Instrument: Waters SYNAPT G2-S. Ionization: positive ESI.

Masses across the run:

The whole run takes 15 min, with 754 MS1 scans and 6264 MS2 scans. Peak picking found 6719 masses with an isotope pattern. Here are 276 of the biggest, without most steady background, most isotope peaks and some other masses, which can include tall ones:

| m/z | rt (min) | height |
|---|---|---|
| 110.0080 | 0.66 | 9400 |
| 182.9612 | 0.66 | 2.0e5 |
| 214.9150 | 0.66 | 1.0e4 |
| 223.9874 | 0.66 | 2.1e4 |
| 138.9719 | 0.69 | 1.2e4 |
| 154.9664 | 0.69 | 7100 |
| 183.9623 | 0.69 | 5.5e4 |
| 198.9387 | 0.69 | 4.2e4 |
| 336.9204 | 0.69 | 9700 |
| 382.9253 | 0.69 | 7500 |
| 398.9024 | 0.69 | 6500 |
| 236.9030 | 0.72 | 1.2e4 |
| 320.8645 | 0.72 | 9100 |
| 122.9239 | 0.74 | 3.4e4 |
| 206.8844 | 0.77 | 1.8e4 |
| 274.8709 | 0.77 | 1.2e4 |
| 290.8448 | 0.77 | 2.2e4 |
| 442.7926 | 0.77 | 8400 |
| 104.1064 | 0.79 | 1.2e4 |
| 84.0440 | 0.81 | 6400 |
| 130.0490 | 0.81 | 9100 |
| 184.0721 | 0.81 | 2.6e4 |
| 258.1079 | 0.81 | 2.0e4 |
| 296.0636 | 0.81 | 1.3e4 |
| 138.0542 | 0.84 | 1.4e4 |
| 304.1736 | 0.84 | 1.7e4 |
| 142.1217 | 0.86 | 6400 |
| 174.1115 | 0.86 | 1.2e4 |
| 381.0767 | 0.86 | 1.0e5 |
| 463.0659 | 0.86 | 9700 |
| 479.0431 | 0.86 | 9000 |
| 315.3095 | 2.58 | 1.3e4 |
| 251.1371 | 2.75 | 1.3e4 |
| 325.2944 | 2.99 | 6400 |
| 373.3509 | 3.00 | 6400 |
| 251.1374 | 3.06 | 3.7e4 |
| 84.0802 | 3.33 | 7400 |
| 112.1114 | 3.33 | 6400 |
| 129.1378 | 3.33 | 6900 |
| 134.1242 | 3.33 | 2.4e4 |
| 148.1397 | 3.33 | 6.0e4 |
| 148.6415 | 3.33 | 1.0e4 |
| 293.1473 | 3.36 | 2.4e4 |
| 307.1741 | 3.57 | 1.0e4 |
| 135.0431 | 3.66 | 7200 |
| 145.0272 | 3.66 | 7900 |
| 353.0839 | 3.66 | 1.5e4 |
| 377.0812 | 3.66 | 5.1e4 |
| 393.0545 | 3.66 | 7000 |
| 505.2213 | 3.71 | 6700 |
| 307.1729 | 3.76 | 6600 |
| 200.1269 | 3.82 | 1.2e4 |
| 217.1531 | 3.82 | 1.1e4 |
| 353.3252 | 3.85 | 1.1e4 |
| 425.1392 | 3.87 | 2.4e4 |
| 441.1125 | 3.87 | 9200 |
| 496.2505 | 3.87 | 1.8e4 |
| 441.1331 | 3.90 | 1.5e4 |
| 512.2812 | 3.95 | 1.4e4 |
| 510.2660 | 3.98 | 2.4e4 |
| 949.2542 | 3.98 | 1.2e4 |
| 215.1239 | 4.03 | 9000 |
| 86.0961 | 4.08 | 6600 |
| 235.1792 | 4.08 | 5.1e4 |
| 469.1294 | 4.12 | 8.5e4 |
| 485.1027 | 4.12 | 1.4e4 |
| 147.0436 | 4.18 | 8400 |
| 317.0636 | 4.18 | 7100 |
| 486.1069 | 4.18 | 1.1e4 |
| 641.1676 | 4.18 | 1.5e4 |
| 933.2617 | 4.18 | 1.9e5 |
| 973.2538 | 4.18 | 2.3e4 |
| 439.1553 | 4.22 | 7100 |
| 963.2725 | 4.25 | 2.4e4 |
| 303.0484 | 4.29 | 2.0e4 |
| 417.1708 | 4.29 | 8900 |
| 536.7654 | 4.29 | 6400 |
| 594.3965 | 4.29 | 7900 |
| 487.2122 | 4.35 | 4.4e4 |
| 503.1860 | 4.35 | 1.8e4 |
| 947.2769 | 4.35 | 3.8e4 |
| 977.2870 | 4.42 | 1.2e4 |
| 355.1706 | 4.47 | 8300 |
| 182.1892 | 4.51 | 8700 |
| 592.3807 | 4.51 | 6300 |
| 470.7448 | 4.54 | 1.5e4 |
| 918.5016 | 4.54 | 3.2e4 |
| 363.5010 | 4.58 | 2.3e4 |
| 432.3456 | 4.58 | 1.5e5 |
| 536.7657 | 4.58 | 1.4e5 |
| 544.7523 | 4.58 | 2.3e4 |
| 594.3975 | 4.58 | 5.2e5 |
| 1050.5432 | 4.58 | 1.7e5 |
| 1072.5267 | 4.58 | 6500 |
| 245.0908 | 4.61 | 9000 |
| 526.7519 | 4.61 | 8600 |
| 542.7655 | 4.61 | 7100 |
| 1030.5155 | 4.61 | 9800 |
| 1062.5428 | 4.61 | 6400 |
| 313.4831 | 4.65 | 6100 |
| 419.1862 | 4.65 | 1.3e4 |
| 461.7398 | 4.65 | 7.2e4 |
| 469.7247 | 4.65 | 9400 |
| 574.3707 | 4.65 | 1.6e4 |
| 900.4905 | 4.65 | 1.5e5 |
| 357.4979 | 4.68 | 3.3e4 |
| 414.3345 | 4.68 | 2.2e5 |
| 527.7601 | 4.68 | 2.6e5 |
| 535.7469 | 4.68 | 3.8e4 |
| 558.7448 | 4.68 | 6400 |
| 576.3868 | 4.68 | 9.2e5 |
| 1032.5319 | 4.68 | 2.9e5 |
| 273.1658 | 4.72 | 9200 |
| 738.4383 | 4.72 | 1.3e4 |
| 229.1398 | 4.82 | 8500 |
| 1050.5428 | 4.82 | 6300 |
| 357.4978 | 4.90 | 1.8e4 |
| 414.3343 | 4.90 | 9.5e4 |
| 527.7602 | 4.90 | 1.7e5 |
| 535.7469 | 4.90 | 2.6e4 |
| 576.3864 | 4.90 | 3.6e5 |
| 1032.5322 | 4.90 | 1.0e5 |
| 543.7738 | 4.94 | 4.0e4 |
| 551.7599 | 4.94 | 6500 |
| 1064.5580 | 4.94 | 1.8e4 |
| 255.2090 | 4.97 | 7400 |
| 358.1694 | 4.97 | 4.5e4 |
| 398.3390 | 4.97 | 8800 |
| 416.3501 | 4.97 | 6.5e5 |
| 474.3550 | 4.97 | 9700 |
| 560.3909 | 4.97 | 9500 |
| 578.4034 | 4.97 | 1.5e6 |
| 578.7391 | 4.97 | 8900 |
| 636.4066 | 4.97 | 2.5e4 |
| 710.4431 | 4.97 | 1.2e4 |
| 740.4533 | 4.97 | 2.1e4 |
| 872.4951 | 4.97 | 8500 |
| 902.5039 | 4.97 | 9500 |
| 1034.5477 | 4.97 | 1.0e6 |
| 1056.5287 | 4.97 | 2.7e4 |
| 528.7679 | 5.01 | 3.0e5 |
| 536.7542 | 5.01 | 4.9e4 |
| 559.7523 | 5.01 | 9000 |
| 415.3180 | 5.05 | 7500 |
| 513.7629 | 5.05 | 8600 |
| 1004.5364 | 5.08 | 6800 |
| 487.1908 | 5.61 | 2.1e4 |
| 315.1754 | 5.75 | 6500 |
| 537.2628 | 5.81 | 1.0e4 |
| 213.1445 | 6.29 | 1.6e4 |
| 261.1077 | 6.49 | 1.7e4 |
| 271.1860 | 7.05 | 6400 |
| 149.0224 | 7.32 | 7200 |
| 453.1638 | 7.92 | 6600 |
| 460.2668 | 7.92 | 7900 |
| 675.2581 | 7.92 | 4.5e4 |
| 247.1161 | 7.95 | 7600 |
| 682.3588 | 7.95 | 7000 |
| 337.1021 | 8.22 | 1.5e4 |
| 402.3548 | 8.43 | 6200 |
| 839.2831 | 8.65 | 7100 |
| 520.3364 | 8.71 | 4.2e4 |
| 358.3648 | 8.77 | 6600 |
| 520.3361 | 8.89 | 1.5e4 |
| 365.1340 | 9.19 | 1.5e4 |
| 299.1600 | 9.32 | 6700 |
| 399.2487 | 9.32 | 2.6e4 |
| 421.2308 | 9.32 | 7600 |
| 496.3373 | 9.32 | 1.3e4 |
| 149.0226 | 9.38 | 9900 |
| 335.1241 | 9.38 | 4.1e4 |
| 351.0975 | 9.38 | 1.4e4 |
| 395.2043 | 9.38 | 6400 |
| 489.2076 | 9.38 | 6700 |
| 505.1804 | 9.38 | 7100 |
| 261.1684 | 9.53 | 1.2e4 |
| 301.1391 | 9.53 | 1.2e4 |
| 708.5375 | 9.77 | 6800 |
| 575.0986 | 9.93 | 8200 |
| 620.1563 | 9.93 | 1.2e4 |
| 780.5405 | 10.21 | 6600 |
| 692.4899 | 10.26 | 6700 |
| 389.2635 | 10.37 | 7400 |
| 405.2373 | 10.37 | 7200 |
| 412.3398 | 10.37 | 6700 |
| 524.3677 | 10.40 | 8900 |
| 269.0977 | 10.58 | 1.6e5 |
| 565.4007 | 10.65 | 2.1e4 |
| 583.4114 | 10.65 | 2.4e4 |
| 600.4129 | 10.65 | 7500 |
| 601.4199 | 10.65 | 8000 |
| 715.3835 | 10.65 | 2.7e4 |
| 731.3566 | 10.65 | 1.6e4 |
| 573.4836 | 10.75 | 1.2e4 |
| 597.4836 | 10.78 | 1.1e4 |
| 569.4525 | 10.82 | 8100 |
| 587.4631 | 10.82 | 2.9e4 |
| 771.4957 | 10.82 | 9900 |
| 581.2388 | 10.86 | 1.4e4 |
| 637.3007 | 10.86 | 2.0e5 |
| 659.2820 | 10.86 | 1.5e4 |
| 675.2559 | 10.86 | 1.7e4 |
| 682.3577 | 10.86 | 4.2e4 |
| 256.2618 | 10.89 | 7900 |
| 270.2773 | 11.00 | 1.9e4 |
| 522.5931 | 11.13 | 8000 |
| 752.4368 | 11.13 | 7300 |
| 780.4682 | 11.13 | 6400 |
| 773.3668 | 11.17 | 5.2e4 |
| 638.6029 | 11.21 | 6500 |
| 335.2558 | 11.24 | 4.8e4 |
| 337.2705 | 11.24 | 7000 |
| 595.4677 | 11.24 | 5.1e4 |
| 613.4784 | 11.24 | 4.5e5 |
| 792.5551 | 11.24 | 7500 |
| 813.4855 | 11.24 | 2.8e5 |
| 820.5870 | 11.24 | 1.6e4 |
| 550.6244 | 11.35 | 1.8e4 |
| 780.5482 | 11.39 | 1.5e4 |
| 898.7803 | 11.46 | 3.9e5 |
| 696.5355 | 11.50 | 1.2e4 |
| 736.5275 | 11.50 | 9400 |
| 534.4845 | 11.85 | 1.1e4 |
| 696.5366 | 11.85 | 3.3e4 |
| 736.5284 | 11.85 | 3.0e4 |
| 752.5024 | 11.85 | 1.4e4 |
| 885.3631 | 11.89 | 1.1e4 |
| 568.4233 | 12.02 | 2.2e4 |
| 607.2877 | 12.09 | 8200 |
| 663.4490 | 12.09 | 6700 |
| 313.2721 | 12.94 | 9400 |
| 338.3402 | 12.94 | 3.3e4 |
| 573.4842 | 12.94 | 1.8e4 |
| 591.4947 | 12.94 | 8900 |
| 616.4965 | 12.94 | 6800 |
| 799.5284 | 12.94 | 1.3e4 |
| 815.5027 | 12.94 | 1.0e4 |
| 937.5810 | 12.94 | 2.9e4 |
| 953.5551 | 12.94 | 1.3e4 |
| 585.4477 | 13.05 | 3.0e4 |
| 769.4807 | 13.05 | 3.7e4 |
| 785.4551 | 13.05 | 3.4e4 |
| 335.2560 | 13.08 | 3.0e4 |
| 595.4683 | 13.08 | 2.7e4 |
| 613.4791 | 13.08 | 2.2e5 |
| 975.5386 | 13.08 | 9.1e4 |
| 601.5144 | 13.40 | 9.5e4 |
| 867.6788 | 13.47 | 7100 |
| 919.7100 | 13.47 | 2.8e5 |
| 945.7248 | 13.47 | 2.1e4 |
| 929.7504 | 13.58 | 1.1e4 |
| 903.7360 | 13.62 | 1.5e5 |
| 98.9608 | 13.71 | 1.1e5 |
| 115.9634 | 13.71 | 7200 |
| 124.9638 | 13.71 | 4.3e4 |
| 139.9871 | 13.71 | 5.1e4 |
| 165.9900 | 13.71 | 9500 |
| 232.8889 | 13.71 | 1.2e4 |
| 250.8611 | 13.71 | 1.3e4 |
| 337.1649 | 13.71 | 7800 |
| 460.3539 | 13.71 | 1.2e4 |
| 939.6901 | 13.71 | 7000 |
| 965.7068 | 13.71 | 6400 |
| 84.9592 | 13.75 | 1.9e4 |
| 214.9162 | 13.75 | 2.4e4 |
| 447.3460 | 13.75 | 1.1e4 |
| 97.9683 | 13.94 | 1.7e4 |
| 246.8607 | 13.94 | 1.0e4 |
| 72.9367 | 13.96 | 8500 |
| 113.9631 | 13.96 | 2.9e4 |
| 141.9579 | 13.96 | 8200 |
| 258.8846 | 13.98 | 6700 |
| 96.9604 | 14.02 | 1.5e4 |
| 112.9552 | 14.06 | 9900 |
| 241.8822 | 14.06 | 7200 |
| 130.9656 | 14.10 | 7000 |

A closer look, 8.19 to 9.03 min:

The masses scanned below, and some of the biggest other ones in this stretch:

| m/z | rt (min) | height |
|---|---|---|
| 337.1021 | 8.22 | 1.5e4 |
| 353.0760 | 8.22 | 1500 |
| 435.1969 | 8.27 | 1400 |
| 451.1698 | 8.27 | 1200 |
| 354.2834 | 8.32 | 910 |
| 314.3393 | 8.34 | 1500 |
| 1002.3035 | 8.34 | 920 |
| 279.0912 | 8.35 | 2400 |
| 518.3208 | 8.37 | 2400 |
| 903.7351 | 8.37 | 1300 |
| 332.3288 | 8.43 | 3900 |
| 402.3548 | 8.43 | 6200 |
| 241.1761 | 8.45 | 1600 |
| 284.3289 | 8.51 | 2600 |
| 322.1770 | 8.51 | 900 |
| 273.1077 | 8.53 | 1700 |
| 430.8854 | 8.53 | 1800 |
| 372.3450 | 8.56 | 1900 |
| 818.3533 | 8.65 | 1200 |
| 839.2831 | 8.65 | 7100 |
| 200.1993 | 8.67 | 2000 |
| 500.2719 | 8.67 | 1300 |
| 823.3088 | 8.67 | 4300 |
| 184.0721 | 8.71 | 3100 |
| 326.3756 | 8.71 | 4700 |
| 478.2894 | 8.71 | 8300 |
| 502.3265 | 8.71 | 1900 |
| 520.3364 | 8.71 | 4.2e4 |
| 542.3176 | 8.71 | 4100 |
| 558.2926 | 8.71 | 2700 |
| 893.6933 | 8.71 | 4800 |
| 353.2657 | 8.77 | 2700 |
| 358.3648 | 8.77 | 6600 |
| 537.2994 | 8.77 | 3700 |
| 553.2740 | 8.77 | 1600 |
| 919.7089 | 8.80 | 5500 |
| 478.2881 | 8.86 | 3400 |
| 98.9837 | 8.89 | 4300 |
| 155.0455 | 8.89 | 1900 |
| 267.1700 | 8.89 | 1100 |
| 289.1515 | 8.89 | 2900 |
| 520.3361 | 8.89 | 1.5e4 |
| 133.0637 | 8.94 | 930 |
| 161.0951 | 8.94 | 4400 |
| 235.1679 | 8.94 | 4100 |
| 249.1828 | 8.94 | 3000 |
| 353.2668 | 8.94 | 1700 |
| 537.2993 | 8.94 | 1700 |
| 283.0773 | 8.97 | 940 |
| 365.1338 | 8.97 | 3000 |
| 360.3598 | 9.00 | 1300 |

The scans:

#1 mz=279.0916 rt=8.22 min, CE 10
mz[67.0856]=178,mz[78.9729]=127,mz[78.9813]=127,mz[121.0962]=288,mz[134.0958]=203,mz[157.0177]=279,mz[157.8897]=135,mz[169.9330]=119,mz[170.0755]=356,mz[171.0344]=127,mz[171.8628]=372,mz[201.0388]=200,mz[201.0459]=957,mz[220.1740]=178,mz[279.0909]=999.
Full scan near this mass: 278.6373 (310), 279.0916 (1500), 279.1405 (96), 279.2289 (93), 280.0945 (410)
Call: [M+H]+ of C18H15OP; best candidate, uncertain: Triphenylphosphine oxide, O=P(c1ccccc1)(c1ccccc1)c1ccccc1. Much of the strong signal is not assigned to this ion.

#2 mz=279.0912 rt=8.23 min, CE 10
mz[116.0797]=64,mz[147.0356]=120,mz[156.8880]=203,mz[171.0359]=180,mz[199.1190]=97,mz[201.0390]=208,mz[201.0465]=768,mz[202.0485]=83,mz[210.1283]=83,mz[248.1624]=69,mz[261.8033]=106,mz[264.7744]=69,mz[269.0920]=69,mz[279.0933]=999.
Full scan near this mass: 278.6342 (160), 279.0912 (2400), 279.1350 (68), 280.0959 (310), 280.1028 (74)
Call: Likely Triphenylphosphine oxide, O=P(c1ccccc1)(c1ccccc1)c1ccccc1 (C18H15OP, [M+H]+). Likely class: Benzene and substituted derivatives.
Fragment ions:
  201.0465 C12H10OP+ (loss of C6H6)
  279.0933 precursor
Ranked candidates for C18H15OP [M+H]+:
  Triphenylphosphine oxide, O=P(c1ccccc1)(c1ccccc1)c1ccccc1 (87%)
  none of these (13%)

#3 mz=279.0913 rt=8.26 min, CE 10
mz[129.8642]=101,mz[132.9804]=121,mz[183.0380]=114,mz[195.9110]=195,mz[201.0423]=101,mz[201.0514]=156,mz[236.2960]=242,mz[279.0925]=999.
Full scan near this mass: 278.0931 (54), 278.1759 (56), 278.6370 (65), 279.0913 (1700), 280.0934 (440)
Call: The ion is C18H16OP+. A better scan would help confirm this.

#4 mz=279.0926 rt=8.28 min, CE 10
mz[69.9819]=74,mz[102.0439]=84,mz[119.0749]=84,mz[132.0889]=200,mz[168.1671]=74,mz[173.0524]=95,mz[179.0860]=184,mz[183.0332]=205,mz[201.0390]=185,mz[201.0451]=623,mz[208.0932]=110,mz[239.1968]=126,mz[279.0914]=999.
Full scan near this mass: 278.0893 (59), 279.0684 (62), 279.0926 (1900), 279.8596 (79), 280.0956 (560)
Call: [M+H]+ of C18H15OP; best candidate, uncertain: Triphenylphosphine oxide, O=P(c1ccccc1)(c1ccccc1)c1ccccc1.

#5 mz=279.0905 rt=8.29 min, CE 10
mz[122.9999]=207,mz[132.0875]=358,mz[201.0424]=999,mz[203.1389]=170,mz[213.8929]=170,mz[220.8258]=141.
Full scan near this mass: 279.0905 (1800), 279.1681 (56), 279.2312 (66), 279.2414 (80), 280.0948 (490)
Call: Ion formula probably C18H16OP+. Much of the strong signal is not assigned to this ion.

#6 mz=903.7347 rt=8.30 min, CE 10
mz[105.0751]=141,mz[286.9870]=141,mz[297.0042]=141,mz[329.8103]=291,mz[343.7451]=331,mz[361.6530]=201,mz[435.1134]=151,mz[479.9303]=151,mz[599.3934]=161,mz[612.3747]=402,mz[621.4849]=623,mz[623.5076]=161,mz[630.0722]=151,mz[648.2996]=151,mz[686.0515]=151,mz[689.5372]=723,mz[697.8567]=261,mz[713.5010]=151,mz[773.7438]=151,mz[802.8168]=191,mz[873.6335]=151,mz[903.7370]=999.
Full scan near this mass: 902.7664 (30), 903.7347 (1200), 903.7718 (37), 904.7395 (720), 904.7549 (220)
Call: Ion formula probably C57H100NaO6+. This ion alone may not settle the call. Much of the strong signal is not assigned to this ion.

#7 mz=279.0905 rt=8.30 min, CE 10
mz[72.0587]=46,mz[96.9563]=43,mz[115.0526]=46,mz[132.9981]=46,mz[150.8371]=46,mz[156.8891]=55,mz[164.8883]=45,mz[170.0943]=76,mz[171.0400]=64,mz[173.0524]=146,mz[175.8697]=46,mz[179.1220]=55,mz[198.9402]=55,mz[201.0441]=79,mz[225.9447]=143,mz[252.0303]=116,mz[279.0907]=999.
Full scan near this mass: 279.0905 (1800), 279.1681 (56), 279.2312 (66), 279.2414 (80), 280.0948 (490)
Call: Ion formula probably C18H16OP+.

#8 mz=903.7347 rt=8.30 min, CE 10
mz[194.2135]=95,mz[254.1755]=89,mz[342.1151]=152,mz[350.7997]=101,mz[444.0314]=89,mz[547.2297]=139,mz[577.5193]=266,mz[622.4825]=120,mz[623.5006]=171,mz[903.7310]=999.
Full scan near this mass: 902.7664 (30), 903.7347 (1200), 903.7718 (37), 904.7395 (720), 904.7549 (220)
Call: Ion formula probably C57H100NaO6+. This ion alone may not settle the call.

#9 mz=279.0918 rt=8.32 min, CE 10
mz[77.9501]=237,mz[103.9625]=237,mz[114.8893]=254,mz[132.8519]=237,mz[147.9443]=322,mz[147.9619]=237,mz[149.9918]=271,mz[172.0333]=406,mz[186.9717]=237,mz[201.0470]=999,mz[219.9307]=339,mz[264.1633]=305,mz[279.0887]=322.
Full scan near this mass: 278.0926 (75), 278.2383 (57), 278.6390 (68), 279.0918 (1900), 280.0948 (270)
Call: Ion formula probably C18H16OP+. Much of the strong signal is not assigned to this ion.

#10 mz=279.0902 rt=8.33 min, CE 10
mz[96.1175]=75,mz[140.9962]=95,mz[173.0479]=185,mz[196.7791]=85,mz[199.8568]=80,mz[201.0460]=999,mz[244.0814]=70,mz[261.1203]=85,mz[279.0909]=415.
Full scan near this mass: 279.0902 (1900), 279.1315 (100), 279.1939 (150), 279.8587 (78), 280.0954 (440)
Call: [M+H]+ of C18H15OP; best candidate, uncertain: Triphenylphosphine oxide, O=P(c1ccccc1)(c1ccccc1)c1ccccc1. Likely class: Benzene and substituted derivatives.
Fragment ions:
  201.0460 C12H10OP+ (loss of C6H6)
  279.0909 precursor
Ranked candidates for C18H15OP [M+H]+:
  Triphenylphosphine oxide, O=P(c1ccccc1)(c1ccccc1)c1ccccc1 (64%)
  none of these (36%)

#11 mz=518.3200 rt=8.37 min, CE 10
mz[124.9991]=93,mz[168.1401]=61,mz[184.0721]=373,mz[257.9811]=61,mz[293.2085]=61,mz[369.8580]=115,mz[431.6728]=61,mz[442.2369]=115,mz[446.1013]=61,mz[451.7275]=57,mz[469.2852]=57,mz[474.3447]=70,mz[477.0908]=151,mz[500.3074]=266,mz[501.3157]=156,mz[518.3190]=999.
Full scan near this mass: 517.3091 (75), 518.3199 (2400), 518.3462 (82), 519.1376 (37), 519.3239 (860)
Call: The ion is C26H49NO7P+. A better scan would help confirm this.

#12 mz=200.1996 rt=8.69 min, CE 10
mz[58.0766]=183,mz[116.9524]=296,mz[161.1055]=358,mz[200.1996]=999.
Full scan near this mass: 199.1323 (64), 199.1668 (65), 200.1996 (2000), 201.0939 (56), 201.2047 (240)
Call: Ion formula probably C12H26NO+.

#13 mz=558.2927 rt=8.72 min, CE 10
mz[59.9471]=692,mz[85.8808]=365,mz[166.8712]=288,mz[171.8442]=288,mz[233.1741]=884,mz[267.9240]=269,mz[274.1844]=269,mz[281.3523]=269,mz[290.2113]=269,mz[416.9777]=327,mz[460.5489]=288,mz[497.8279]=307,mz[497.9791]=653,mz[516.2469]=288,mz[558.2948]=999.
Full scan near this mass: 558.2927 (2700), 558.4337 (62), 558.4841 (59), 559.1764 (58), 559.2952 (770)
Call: Ion formula probably C26H50KNO7P+. This ion alone may not settle the call. Much of the strong signal is not assigned to this ion.

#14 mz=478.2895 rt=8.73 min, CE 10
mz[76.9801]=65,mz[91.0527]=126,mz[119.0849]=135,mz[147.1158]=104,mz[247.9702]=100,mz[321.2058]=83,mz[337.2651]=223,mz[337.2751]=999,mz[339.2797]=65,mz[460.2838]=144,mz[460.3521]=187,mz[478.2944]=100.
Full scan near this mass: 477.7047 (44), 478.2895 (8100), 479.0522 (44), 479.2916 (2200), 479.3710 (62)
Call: Level 3: LPE 18:2 | C23H44NO7P | [M+H]+. Double-bond position and branching are not determined.
Fragment ions:
  119.0849 C9H11+
  147.1158 C11H15+
  478.2944 precursor

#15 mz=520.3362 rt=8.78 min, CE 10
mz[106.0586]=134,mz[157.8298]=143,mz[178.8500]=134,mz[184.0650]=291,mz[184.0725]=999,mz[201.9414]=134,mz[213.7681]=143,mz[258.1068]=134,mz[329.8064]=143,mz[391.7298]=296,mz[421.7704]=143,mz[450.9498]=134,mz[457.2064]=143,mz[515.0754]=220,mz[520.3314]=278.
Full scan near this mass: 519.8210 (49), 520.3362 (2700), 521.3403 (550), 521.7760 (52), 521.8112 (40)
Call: Elutes with scan 13, and together they fit one molecule, C26H50NO7P, as [M+K]+ there and [M+H]+ here. Likely the lipid LPC 18:2 (C26H50NO7P, [M+H]+).

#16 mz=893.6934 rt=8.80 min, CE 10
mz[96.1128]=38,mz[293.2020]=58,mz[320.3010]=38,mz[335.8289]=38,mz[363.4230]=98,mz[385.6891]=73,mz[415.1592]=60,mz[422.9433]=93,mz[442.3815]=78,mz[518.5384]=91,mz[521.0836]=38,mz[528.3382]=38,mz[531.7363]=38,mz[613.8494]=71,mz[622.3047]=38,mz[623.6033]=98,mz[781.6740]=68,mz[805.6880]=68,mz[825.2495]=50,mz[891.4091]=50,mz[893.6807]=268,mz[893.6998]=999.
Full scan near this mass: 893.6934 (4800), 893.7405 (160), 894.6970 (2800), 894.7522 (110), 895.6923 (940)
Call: Ion formula probably C55H98KO6+. This ion alone may not settle the call.

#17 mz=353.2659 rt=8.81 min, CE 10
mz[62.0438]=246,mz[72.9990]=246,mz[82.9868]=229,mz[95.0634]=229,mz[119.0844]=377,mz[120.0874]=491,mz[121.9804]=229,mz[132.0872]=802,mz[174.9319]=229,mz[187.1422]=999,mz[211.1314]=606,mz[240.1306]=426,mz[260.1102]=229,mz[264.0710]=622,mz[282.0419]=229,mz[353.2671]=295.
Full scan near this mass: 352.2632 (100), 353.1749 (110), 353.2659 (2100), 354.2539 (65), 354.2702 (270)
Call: The ion is C21H37O4+. A better scan would help confirm this. Much of the strong signal is not assigned to this ion.

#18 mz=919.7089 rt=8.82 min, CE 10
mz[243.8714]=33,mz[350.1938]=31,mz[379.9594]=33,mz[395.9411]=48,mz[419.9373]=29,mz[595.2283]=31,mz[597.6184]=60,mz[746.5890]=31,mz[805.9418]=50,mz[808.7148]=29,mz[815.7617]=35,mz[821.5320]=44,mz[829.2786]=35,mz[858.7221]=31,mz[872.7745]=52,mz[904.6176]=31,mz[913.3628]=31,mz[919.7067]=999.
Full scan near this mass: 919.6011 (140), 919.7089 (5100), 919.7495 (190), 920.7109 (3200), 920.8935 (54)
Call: Ion formula probably C57H100KO6+. This ion alone may not settle the call.

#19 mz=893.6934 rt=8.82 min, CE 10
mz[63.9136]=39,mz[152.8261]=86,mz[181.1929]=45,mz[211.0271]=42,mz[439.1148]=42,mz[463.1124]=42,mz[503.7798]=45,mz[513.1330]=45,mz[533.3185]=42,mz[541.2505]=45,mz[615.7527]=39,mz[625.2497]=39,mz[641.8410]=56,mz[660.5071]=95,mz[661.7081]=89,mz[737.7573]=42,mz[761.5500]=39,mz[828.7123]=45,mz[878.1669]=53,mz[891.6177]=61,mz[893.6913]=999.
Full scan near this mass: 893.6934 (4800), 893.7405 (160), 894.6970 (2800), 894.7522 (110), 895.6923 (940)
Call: Ion formula probably C55H98KO6+. This ion alone may not settle the call.

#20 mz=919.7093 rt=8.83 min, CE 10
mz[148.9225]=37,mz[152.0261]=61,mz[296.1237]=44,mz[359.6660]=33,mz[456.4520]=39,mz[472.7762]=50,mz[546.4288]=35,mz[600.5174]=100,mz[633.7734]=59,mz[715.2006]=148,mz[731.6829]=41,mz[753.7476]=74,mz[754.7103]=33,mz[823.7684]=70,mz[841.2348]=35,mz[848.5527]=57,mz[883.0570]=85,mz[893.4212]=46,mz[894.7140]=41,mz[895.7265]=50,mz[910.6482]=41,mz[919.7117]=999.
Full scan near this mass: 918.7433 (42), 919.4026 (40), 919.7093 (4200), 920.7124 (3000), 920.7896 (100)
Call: The ion is C57H100KO6+. This ion alone may not settle the call.

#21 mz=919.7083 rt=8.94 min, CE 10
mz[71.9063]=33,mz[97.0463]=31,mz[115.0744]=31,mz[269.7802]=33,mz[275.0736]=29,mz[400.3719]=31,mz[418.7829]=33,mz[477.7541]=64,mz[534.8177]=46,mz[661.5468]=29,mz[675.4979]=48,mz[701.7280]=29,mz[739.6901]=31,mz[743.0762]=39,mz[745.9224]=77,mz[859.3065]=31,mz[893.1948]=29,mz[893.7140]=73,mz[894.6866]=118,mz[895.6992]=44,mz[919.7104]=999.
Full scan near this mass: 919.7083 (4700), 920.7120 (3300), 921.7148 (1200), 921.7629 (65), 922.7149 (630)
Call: Ion formula probably C57H100KO6+. This ion alone may not settle the call.

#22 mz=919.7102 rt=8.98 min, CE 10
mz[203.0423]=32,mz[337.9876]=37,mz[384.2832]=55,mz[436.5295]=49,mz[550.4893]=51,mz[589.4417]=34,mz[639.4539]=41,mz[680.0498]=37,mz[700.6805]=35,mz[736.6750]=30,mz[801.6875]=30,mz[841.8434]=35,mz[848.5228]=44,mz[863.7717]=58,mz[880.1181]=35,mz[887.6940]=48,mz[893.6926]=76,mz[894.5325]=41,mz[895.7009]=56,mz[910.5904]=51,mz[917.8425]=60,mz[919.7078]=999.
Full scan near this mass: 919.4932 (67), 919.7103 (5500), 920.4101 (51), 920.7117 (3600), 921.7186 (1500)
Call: The ion is C57H100KO6+. This ion alone may not settle the call.

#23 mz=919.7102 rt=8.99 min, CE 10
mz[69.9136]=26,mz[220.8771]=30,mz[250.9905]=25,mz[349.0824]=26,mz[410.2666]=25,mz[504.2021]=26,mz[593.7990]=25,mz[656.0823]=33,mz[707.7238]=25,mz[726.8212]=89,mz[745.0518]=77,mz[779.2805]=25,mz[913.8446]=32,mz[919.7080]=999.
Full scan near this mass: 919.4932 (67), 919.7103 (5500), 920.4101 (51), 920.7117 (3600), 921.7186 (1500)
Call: Ion formula probably C57H100KO6+. This ion alone may not settle the call.

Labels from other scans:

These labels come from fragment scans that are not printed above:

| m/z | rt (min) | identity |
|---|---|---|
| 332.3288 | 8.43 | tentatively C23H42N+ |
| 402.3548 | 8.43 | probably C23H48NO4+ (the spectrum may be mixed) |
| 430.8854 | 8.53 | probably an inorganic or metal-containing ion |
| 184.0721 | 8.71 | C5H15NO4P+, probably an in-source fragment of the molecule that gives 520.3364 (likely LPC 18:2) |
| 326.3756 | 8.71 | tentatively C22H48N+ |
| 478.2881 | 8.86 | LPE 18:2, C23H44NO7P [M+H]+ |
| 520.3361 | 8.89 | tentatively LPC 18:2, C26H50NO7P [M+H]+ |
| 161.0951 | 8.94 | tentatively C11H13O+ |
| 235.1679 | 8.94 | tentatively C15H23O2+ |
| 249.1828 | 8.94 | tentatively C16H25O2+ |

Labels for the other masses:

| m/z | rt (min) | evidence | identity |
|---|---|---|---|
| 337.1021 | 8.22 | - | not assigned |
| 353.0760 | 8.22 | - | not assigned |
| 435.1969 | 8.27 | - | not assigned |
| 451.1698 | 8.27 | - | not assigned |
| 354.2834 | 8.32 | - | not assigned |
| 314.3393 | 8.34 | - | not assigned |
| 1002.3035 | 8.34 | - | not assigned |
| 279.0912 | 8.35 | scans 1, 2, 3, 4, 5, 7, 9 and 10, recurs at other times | likely Triphenylphosphine oxide, C18H15OP [M+H]+, usually a lab contaminant (perhaps background, or a peak's tail) |
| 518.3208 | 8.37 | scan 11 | probably C26H49NO7P+ |
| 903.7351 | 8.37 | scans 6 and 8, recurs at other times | tentatively C57H100NaO6+ (the spectrum may be mixed) (perhaps background, or a peak's tail) |
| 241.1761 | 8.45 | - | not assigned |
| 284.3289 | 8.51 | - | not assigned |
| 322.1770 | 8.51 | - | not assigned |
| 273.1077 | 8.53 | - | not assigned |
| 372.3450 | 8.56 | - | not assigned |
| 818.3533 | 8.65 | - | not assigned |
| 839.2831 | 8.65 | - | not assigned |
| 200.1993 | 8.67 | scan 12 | tentatively C12H26NO+ |
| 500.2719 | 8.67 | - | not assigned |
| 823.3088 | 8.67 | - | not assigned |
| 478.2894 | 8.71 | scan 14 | LPE 18:2, C23H44NO7P [M+H]+ |
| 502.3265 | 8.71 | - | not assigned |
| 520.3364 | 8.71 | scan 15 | likely LPC 18:2, C26H50NO7P [M+H]+ |
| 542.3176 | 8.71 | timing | probably [M+Na]+ of the molecule that gives 520.3364 (likely LPC 18:2) |
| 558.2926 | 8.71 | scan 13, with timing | probably [M+K]+ of the molecule that gives 520.3364 (likely LPC 18:2) |
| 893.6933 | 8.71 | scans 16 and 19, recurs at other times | tentatively C55H98KO6+ (perhaps background, or a peak's tail) |
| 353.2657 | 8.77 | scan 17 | probably C21H37O4+ (the spectrum may be mixed) |
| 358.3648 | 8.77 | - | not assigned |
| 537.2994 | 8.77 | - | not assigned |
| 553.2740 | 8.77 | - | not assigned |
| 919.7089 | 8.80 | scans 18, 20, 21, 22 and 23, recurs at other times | tentatively C57H100KO6+ (perhaps background, or a peak's tail) |
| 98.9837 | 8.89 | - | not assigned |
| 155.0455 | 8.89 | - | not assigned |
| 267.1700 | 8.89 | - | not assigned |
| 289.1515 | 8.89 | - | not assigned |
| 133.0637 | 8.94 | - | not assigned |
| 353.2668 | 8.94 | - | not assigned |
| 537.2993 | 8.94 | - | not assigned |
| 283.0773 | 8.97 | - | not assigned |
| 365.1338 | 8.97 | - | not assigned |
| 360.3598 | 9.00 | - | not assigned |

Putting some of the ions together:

- At 8.71 min, 4 masses probably come from one molecule, likely LPC 18:2 (C26H50NO7P): 520.3364 [M+H]+, 542.3176 [M+Na]+, 558.2926 [M+K]+ and 184.0721 fragment.